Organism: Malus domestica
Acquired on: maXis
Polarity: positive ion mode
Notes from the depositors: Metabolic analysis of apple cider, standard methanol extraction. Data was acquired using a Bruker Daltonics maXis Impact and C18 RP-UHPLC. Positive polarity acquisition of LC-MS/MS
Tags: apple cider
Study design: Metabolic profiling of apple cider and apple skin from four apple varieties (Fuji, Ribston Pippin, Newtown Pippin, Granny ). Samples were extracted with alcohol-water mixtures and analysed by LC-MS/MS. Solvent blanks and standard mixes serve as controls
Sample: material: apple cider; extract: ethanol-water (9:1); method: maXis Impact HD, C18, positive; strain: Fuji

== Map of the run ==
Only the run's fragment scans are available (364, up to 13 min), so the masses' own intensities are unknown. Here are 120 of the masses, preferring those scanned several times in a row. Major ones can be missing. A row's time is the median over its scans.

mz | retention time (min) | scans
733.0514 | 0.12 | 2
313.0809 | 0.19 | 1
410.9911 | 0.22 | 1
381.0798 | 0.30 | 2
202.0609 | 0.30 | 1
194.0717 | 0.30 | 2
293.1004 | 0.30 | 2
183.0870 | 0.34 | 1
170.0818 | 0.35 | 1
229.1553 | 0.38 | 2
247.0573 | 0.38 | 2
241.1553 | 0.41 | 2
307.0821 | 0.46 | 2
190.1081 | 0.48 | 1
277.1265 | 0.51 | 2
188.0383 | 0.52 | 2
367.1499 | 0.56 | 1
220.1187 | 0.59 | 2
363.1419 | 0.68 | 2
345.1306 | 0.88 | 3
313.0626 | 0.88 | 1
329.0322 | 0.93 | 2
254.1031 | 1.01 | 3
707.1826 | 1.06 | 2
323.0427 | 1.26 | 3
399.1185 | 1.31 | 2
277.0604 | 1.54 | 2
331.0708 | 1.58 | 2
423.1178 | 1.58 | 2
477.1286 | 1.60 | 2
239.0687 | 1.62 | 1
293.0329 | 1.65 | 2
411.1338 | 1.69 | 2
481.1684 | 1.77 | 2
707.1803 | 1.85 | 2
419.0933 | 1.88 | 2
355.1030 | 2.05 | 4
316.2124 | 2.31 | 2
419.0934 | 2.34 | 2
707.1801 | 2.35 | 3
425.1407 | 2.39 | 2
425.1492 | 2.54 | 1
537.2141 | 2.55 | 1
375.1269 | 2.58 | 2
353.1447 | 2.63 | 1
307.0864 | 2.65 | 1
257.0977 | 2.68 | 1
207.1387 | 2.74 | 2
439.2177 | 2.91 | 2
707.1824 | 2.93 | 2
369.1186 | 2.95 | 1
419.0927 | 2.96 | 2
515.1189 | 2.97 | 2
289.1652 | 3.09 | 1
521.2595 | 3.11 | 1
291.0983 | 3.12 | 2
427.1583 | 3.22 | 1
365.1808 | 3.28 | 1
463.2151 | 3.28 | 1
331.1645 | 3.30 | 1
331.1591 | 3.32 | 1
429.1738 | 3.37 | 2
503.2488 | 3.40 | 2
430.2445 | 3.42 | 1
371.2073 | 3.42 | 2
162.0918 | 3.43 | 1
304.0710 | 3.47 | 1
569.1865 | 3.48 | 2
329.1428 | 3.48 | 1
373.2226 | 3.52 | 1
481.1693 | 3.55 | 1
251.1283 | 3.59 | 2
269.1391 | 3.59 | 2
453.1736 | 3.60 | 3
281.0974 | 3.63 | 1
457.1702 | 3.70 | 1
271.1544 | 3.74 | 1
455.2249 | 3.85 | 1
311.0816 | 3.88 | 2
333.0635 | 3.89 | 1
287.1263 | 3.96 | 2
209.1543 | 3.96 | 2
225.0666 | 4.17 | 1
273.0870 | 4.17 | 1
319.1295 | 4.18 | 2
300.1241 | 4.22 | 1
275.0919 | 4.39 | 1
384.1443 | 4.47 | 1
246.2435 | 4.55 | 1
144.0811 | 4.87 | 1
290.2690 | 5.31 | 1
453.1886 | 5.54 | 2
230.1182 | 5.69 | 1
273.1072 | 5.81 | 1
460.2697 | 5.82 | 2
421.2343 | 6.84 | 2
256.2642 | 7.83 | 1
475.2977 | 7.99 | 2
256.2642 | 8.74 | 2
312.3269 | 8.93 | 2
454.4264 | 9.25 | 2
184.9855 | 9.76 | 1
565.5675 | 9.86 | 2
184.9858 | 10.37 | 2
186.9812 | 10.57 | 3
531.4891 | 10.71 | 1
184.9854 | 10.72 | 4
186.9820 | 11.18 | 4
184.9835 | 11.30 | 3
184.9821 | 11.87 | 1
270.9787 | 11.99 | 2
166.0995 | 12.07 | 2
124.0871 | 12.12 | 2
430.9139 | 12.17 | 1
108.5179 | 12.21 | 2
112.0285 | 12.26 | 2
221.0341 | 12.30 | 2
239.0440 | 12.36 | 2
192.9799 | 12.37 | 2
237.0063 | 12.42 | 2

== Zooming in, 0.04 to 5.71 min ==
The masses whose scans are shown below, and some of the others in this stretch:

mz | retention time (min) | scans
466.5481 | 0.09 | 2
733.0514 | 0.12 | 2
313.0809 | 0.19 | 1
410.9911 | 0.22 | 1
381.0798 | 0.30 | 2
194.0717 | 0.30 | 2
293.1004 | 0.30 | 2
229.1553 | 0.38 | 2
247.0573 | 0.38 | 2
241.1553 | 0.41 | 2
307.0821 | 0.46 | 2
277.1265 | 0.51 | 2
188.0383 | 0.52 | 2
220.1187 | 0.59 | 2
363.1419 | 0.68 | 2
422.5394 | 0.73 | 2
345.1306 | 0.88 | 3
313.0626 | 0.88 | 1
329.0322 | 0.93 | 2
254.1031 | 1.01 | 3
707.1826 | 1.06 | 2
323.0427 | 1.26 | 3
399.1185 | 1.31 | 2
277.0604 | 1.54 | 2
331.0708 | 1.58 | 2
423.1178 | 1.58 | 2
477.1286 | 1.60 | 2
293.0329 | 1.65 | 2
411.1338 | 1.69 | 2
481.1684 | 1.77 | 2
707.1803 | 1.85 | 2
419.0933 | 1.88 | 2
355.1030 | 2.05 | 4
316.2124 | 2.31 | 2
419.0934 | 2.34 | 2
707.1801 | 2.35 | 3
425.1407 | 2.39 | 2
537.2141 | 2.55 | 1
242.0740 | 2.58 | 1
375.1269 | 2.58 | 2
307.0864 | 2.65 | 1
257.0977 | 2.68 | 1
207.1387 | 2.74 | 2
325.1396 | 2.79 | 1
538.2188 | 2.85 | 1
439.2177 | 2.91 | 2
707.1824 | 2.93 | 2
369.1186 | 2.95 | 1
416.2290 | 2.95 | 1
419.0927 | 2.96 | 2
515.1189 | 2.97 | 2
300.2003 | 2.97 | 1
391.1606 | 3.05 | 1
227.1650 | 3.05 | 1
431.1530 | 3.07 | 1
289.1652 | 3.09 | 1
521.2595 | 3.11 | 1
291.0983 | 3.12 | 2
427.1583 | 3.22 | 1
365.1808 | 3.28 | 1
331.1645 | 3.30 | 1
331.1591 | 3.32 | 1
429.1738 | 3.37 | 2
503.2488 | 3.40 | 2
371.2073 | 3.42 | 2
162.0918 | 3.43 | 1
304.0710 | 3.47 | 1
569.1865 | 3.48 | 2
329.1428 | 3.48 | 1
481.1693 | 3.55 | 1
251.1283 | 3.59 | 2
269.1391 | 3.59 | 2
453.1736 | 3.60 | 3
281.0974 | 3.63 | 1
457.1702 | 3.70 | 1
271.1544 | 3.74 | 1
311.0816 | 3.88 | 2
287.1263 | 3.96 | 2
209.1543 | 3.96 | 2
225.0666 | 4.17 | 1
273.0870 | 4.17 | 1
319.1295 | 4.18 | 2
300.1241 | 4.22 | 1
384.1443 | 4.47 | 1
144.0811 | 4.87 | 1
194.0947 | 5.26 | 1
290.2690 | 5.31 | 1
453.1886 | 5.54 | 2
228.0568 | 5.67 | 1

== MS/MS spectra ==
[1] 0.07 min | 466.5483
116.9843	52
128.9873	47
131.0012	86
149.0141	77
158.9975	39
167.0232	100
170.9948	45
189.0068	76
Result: Likely inorganic or metal-containing ion. A better scan would help confirm this. (p = 0.57)

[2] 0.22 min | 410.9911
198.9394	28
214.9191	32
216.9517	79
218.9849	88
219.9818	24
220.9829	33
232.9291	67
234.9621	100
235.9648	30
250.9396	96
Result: Likely inorganic or metal-containing ion. (p = 0.65)

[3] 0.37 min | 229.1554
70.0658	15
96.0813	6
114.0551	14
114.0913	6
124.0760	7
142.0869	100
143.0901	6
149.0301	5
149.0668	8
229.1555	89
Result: [M]+ of C11H21N2O3; best candidate, uncertain: Tmap, CC(C(=O)N1CCCC1C(=O)[O-])[N+](C)(C)C. (p = 0.58).
Fragment ions:
- 70.0658 C4H8N+
- 96.0813 C6H10N+
- 114.0551 C5H8NO2+
- 114.0913 C6H12NO+
- 124.0760 C7H10NO+
- 142.0869 C7H12NO2+
- 229.1555 C11H21N2O3+ (precursor)
Structure candidates for C11H20N2O3 [M]+, most likely first:
- Tmap, CC(C(=O)N1CCCC1C(=O)[O-])[N+](C)(C)C: 58%
- something else: 42%

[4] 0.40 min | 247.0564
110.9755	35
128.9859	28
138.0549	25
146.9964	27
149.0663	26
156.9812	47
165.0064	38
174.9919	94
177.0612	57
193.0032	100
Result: Formula: undetermined. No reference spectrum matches.

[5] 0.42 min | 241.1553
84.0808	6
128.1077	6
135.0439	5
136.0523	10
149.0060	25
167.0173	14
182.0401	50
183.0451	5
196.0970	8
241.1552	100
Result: The ion is C12H21N2O3+. A better scan would help confirm this.

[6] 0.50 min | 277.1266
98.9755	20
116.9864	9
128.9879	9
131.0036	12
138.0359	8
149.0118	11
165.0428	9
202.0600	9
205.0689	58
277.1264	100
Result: Formula: undetermined. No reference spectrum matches.

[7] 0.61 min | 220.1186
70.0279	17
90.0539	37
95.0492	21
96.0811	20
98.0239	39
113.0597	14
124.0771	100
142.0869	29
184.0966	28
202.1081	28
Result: Best structure, with high confidence: pantothenic acid, CC(C)(CO)C(O)C(=O)NCCC(=O)O (C9H17NO5, [M+H]+).

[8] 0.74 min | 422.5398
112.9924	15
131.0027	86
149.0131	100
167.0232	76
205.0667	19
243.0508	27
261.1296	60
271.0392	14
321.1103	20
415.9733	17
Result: Formula: undetermined. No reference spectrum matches.

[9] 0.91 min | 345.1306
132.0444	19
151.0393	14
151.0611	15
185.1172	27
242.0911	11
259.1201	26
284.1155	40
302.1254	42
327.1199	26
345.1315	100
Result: Neutral losses: H2O to 327.1199, HNCO to 302.1254. Formula candidates: C15H25N2O3S2+, score 0.09. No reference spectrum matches.

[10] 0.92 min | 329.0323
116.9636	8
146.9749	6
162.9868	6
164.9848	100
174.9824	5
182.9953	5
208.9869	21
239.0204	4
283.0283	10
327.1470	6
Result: Likely inorganic or metal-containing ion. (p = 0.80)

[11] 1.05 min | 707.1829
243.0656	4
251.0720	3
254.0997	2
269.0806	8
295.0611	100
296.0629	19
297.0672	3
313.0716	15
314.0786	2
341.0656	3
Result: [M+H]+ of C32H34O18; best candidate, uncertain: O=C(OC1CC(O)(C(=O)O)CC(O)C1O)C1=Cc2cc(O)c(O)cc2C(c2ccc(O)c(O)c2)C1C(=O)OC1CC(O)(C(=O)O)CC(O)C1O. (p = 0.51). Likely class: Aryltetralin lignans.
Fragment ions:
- 269.0806 C16H13O4+
- 295.0611 C17H11O5+
- 313.0716 C17H13O6+
Structure candidates for C32H34O18 [M+H]+, most likely first:
- O=C(OC1CC(O)(C(=O)O)CC(O)C1O)C1=Cc2cc(O)c(O)cc2C(c2ccc(O)c(O)c2)C1C(=O)OC1CC(O)(C(=O)O)CC(O)C1O: 51%
- O=C(C=Cc1cc(O)c2c(c1)C(c1ccc(O)c(O)c1)C(C(=O)OC1CC(O)(C(=O)O)CC(O)C1O)O2)OC1CC(O)(C(=O)O)CC(O)C1O: 4%
- O=C(C=Cc1ccc(O)c2c1C(C(=O)OC1CC(O)(C(=O)O)CC(O)C1O)C(c1ccc(O)c(O)c1)O2)OC1CC(O)(C(=O)O)CC(O)C1O: 4%
- O=C(C=Cc1cc(O)c2c(c1)C(C(=O)OC1CC(O)(C(=O)O)CC(O)C1O)C(c1ccc(O)c(O)c1)O2)OC1CC(O)(C(=O)O)CC(O)C1O: 3%
- something else: 38%

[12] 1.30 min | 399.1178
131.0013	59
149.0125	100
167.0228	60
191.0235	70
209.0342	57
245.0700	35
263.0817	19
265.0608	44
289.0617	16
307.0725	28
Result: Likely metal adduct ion. (p = 0.59)

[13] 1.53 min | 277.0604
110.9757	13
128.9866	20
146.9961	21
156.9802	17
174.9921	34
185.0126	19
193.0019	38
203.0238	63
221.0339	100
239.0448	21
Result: Likely metal adduct ion. (p = 0.82)

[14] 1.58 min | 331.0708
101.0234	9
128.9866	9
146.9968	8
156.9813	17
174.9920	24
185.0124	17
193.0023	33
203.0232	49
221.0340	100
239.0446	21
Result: Likely metal adduct ion. (p = 0.60)

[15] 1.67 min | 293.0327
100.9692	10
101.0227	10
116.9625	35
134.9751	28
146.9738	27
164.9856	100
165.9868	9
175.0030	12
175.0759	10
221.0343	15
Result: Probably not a sample metabolite as such: iron adduct ion, FeC9H17O7+. (p = 0.70)

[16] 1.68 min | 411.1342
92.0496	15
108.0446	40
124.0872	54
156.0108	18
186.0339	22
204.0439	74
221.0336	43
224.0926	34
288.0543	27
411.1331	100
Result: C17H23N4O6S+; most likely C17H22N4O6S as [M+H]+. No structure assigned. (p = 0.89).
Fragment ions:
- 92.0496 C6H6N+
- 108.0446 C6H6NO+
- 124.0872 C6H10N3+
- 204.0439 C6H10N3O3S+
- 221.0336 C5H9N4O4S+
- 224.0926 C11H14NO4+
- 288.0543 C11H14NO6S+
- 411.1331 C17H23N4O6S+ (precursor)
Structure candidates for C17H22N4O6S [M+H]+, most likely first:
- Cc1cc(C)nc(NS(=O)(=O)c2ccc(NC3OCC(O)C(O)C3O)cc2)n1 (in silico): 16%
- Cc1cc(C)nc(NS(=O)(=O)c2ccc(NC3OC(CO)C(O)C3O)cc2)n1 (in silico): 4%
- something else: 80%

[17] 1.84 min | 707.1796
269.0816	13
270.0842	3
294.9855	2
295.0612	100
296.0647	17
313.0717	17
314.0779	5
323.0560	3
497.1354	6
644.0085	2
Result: [M+H]+ of C32H34O18; best candidate, uncertain: O=C(OC1CC(O)(C(=O)O)CC(O)C1O)C1=Cc2cc(O)c(O)cc2C(c2ccc(O)c(O)c2)C1C(=O)OC1CC(O)(C(=O)O)CC(O)C1O. (p = 0.50). Likely class: Aryltetralin lignans.
Fragment ions:
- 269.0816 C16H13O4+
- 295.0612 C17H11O5+
- 313.0717 C17H13O6+
Structure candidates for C32H34O18 [M+H]+, most likely first:
- O=C(OC1CC(O)(C(=O)O)CC(O)C1O)C1=Cc2cc(O)c(O)cc2C(c2ccc(O)c(O)c2)C1C(=O)OC1CC(O)(C(=O)O)CC(O)C1O: 50%
- O=C(C=Cc1cc(O)c2c(c1)C(c1ccc(O)c(O)c1)C(C(=O)OC1CC(O)(C(=O)O)CC(O)C1O)O2)OC1CC(O)(C(=O)O)CC(O)C1O: 4%
- O=C(C=Cc1ccc(O)c2c1C(C(=O)OC1CC(O)(C(=O)O)CC(O)C1O)C(c1ccc(O)c(O)c1)O2)OC1CC(O)(C(=O)O)CC(O)C1O: 4%
- O=C(C=Cc1cc(O)c2c(c1)C(C(=O)OC1CC(O)(C(=O)O)CC(O)C1O)C(c1ccc(O)c(O)c1)O2)OC1CC(O)(C(=O)O)CC(O)C1O: 3%
- something else: 39%

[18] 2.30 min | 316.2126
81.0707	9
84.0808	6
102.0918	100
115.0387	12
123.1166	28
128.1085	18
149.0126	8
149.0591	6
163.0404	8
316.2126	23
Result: C16H30NO5+; most likely C16H29NO5 as [M+H]+. No structure assigned. (p = 0.87). Likely class: Fatty Acyls.
Fragment ions:
- 81.0707 C6H9+
- 84.0808 C5H10N+
- 102.0918 C5H12NO+
- 115.0387 C5H7O3+
- 123.1166 C9H15+
- 316.2126 C16H30NO5+ (precursor)
Structure candidates for C16H29NO5 [M+H]+, most likely first:
- COC(=O)CCC(=O)OCCN1C(C)(C)CC(O)CC1(C)C: 21%
- COC(=O)CCC(=O)OC1CC(C)(C)N(CCO)C(C)(C)C1 (in silico): 6%
- something else: 73%

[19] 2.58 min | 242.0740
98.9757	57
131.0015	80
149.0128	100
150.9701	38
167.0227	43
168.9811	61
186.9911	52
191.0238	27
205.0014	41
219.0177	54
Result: Probably not a sample metabolite as such: calcium adduct ion, CaC6H20NO4S+. (p = 0.53)

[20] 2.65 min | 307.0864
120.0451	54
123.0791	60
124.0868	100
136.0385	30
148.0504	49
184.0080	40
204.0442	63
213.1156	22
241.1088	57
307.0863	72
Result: Likely Cc1cc(C)nc(NS(=O)(=O)c2ccc(NC=O)cc2)n1 (C13H14N4O3S, [M+H]+). (p = 0.71). Likely class: Benzene and substituted derivatives.
Fragment ions:
- 120.0451 C7H6NO+
- 123.0791 C6H9N3+•
- 124.0868 C6H10N3+
- 136.0385 C5H4N4O+•
- 148.0504 C7H6N3O+
- 204.0442 C6H10N3O3S+
- 241.1088 C13H13N4O+
- 307.0863 C13H15N4O3S+ (precursor)
Structure candidates for C13H14N4O3S [M+H]+, most likely first:
- Cc1cc(C)nc(NS(=O)(=O)c2ccc(NC=O)cc2)n1: 71%
- something else: 29%

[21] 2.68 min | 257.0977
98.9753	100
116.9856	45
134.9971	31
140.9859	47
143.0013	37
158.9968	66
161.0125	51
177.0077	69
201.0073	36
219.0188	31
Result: Formula: undetermined. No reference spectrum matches.

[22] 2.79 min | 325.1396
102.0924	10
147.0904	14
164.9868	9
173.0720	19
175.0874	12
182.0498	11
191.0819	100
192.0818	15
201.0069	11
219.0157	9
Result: [M+H]+ of C15H20N2O6; best candidate, uncertain: Quinoxalinedione + 2Methyl +, Cc1cc2[nH]c(=O)c(=O)n(CC(O)C(O)C(O)CO)c2cc1C. A better scan would help confirm this. (p = 0.68).
Fragment ions:
- 102.0924 C5H12NO+
- 173.0720 C10H9N2O+
- 175.0874 C10H11N2O+
- 191.0819 C10H11N2O2+
- 192.0818 C14H10N+
Structure candidates for C15H20N2O6 [M+H]+, most likely first:
- Quinoxalinedione + 2Methyl +, Cc1cc2[nH]c(=O)c(=O)n(CC(O)C(O)C(O)CO)c2cc1C: 68%
- Cc1cc2[nH]c(=O)c(=O)[nH]c2c(CC(O)C(O)C(O)CO)c1C: 4%
- something else: 28%

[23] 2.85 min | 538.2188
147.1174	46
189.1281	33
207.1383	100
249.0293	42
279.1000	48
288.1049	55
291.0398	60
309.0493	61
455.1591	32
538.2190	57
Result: By mass alone: 147.1174 C11H15+. Formula: undetermined. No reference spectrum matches.

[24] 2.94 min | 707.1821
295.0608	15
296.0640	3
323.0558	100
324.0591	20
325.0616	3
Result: Best ion formula, uncertain: C32H35O18+. (p = 0.80).
Fragment ions:
- 295.0608 C17H11O5+
- 323.0558 C18H11O6+

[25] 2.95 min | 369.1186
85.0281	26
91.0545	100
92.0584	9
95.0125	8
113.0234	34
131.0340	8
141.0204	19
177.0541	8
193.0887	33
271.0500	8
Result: The ion is C17H21O9+. (p = 0.94). Likely class: Organooxygen compounds. A better scan would help confirm this.
Fragment ions:
- 85.0281 C4H5O2+
- 91.0545 C7H7+
- 95.0125 C5H3O2+
- 113.0234 C5H5O3+
- 131.0340 C5H7O4+
- 177.0541 C10H9O3+

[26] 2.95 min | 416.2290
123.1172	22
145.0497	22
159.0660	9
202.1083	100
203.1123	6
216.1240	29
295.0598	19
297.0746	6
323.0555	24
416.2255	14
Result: C20H34NO8+; most likely C20H33NO8 as [M+H]+. No structure assigned. (p = 0.89).
Fragment ions:
- 123.1172 C9H15+
- 145.0497 C6H9O4+
- 159.0660 C7H11O4+
- 202.1083 C9H16NO4+
- 216.1240 C10H18NO4+
- 416.2255 C20H34NO8+ (precursor)
Structure candidates for C20H33NO8 [M+H]+, most likely first:
- COC(=O)CCC(=O)OC1CC(C)(C)N(CCOC(=O)CCC(=O)O)C(C)(C)C1 (in silico): 21%
- something else: 79%

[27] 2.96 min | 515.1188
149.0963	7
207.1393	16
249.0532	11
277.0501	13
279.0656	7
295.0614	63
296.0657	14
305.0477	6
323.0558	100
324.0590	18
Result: C25H23O12+; most likely C25H22O12 as [M+H]+. No structure assigned. (p = 0.80).
Fragment ions:
- 149.0963 C10H13O+
- 277.0501 C17H9O4+
- 279.0656 C17H11O4+
- 295.0614 C17H11O5+
- 323.0558 C18H11O6+

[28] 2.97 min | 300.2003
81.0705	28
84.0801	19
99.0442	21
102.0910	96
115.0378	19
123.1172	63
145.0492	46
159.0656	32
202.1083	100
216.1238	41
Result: Probably not a sample metabolite as such: magnesium adduct ion, MgC12H31NO4Na+. (p = 0.56)

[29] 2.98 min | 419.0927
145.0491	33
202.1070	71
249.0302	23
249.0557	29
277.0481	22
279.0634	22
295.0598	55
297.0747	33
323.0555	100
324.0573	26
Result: Likely metal adduct ion. (p = 0.65)

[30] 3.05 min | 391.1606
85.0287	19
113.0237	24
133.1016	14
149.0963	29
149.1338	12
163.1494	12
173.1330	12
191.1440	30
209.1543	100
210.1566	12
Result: By mass alone: 173.1330 C13H17+, 149.0963 C10H13O+, 133.1016 C10H13+, 113.0237 C5H5O3+, 85.0287 C4H5O2+. Formula: undetermined. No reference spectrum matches.

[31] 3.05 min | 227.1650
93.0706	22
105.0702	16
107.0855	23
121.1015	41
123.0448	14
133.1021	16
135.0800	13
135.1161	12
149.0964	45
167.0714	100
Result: The ion is C13H23O3+. May be an in-source fragment. (p = 1.00).
Fragment ions:
- 93.0706 C7H9+
- 105.0702 C8H9+
- 107.0855 C8H11+
- 121.1015 C9H13+
- 123.0448 C7H7O2+
- 133.1021 C10H13+
- 149.0964 C10H13O+

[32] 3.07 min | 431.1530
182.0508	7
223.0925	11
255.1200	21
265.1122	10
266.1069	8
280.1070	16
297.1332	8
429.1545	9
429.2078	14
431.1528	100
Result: Neutral losses: C6H8O6 to 255.1200. Formula: undetermined. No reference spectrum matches.

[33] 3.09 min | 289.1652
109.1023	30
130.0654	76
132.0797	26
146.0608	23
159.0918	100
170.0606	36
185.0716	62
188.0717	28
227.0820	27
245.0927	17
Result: Neutral losses: C6H12O6 to 109.1023. By mass alone: 159.0918 C10H11N2+, 130.0654 C9H8N+. Formula: undetermined. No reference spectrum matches.

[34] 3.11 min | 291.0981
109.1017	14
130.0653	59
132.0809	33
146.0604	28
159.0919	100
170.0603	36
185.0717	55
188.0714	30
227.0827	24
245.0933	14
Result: [M+H]+ of C14H14N2O5; best candidate, uncertain: Malonyltryptophan, O=C(O)CC(=O)NC(Cc1c[nH]c2ccccc12)C(=O)O. (p = 0.67). Likely class: Carboxylic acids and derivatives.
Fragment ions:
- 130.0653 C9H8N+
- 132.0809 C9H10N+
- 146.0604 C9H8NO+
- 159.0919 C10H11N2+
- 170.0603 C11H8NO+
- 185.0717 C11H9N2O+
- 188.0714 C11H10NO2+
- 227.0827 C13H11N2O2+
- 245.0933 C13H13N2O3+
Structure candidates for C14H14N2O5 [M+H]+, most likely first:
- Malonyltryptophan, O=C(O)CC(=O)NC(Cc1c[nH]c2ccccc12)C(=O)O: 67%
- something else: 33%

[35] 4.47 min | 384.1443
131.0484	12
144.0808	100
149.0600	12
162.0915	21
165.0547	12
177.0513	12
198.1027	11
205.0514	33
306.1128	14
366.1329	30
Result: Neutral losses: H2O to 366.1329. By mass alone: 144.0808 C10H10N+. Formula: undetermined. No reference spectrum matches.

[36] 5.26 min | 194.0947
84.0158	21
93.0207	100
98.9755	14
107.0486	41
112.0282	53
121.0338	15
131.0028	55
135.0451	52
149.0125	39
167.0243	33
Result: Probably not a sample metabolite as such: calcium adduct ion, CaC5H18N2O3+. (p = 0.59)

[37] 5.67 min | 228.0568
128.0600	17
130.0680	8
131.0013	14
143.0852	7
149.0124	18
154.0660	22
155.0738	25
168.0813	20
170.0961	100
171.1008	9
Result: By mass alone: 154.0660 C11H8N+. Formula: undetermined. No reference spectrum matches.

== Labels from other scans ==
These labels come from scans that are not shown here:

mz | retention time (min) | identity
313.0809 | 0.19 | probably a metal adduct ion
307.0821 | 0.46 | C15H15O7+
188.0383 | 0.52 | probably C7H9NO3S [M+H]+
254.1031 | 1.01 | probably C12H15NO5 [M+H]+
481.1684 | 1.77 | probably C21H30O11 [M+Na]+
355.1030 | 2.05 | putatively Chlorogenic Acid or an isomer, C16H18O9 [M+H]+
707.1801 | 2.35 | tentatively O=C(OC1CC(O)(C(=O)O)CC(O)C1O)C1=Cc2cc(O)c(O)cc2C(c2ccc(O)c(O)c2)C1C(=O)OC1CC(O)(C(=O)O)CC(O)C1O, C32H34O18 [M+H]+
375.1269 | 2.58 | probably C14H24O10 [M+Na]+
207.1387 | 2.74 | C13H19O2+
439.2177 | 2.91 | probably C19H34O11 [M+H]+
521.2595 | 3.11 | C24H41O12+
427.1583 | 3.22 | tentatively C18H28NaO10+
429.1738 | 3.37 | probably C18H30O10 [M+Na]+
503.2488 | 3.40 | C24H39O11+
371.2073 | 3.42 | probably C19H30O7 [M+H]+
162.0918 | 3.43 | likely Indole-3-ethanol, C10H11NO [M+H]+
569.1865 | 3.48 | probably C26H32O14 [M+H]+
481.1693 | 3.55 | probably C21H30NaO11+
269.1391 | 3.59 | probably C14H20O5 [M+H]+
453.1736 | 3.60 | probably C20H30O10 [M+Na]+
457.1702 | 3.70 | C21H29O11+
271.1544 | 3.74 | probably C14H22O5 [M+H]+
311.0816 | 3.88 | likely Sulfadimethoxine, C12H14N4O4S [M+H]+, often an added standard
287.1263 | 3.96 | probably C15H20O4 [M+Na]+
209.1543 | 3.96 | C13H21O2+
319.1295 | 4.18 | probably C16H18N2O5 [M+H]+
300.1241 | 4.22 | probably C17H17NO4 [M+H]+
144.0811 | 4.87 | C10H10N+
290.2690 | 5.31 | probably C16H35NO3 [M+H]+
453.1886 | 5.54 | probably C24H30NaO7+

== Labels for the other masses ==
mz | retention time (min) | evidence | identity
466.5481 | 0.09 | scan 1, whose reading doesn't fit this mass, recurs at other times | unlabelled (perhaps background, or a peak's tail)
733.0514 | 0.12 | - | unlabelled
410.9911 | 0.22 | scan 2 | probably an inorganic or metal-containing ion
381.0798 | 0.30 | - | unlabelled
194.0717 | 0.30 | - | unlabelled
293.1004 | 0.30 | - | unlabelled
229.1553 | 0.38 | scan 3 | tentatively Tmap, C11H21N2O3 [M]+
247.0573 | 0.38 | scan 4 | unlabelled
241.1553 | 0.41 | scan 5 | probably C12H21N2O3+
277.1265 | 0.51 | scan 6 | unlabelled
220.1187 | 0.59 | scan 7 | likely pantothenic acid, C9H17NO5 [M+H]+
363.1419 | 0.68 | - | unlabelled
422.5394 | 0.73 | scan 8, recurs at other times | unlabelled (perhaps background, or a peak's tail)
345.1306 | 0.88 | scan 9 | unlabelled
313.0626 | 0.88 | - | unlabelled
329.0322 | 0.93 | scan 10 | probably an inorganic or metal-containing ion
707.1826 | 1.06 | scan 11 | tentatively O=C(OC1CC(O)(C(=O)O)CC(O)C1O)C1=Cc2cc(O)c(O)cc2C(c2ccc(O)c(O)c2)C1C(=O)OC1CC(O)(C(=O)O)CC(O)C1O, C32H34O18 [M+H]+
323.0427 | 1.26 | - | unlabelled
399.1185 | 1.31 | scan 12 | probably a metal adduct ion
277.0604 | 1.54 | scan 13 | probably a metal adduct ion
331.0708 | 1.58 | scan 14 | probably a metal adduct ion
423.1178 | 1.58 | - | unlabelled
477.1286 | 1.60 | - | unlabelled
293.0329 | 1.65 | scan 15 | probably an iron adduct ion
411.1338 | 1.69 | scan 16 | probably C17H22N4O6S [M+H]+
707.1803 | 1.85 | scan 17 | tentatively O=C(OC1CC(O)(C(=O)O)CC(O)C1O)C1=Cc2cc(O)c(O)cc2C(c2ccc(O)c(O)c2)C1C(=O)OC1CC(O)(C(=O)O)CC(O)C1O, C32H34O18 [M+H]+
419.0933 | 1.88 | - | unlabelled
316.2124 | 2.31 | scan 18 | probably C16H29NO5 [M+H]+
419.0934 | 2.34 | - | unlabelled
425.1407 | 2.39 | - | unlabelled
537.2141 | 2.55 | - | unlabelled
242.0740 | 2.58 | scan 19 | probably a calcium adduct ion
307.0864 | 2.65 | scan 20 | likely Cc1cc(C)nc(NS(=O)(=O)c2ccc(NC=O)cc2)n1, C13H14N4O3S [M+H]+
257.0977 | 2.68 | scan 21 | unlabelled
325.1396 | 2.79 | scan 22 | tentatively Quinoxalinedione + 2Methyl +, C15H20N2O6 [M+H]+
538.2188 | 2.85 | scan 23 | unlabelled
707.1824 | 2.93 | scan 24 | tentatively C32H35O18+
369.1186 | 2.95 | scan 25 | probably C17H21O9+
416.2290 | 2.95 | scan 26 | probably C20H33NO8 [M+H]+
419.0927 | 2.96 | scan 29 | probably a metal adduct ion
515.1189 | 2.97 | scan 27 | probably C25H22O12 [M+H]+
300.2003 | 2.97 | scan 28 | probably a magnesium adduct ion
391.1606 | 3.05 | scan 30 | unlabelled
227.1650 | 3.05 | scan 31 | C13H23O3+
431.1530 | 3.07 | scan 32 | unlabelled
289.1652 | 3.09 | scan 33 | unlabelled
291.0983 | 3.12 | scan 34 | tentatively Malonyltryptophan, C14H14N2O5 [M+H]+
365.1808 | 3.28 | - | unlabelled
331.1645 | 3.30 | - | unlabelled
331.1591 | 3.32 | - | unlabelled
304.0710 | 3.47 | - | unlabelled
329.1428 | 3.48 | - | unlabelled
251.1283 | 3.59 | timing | probably [M+H-H2O]+ of the molecule that gives 269.1391 (C14H20O5)
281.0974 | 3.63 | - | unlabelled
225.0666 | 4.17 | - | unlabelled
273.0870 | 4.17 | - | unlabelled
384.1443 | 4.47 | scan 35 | unlabelled
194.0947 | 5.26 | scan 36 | probably a calcium adduct ion
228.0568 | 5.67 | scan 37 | unlabelled

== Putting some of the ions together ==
- At 3.59 min, 2 masses probably come from one molecule, C14H20O5: 269.1391 [M+H]+ and 251.1283 [M+H-H2O]+.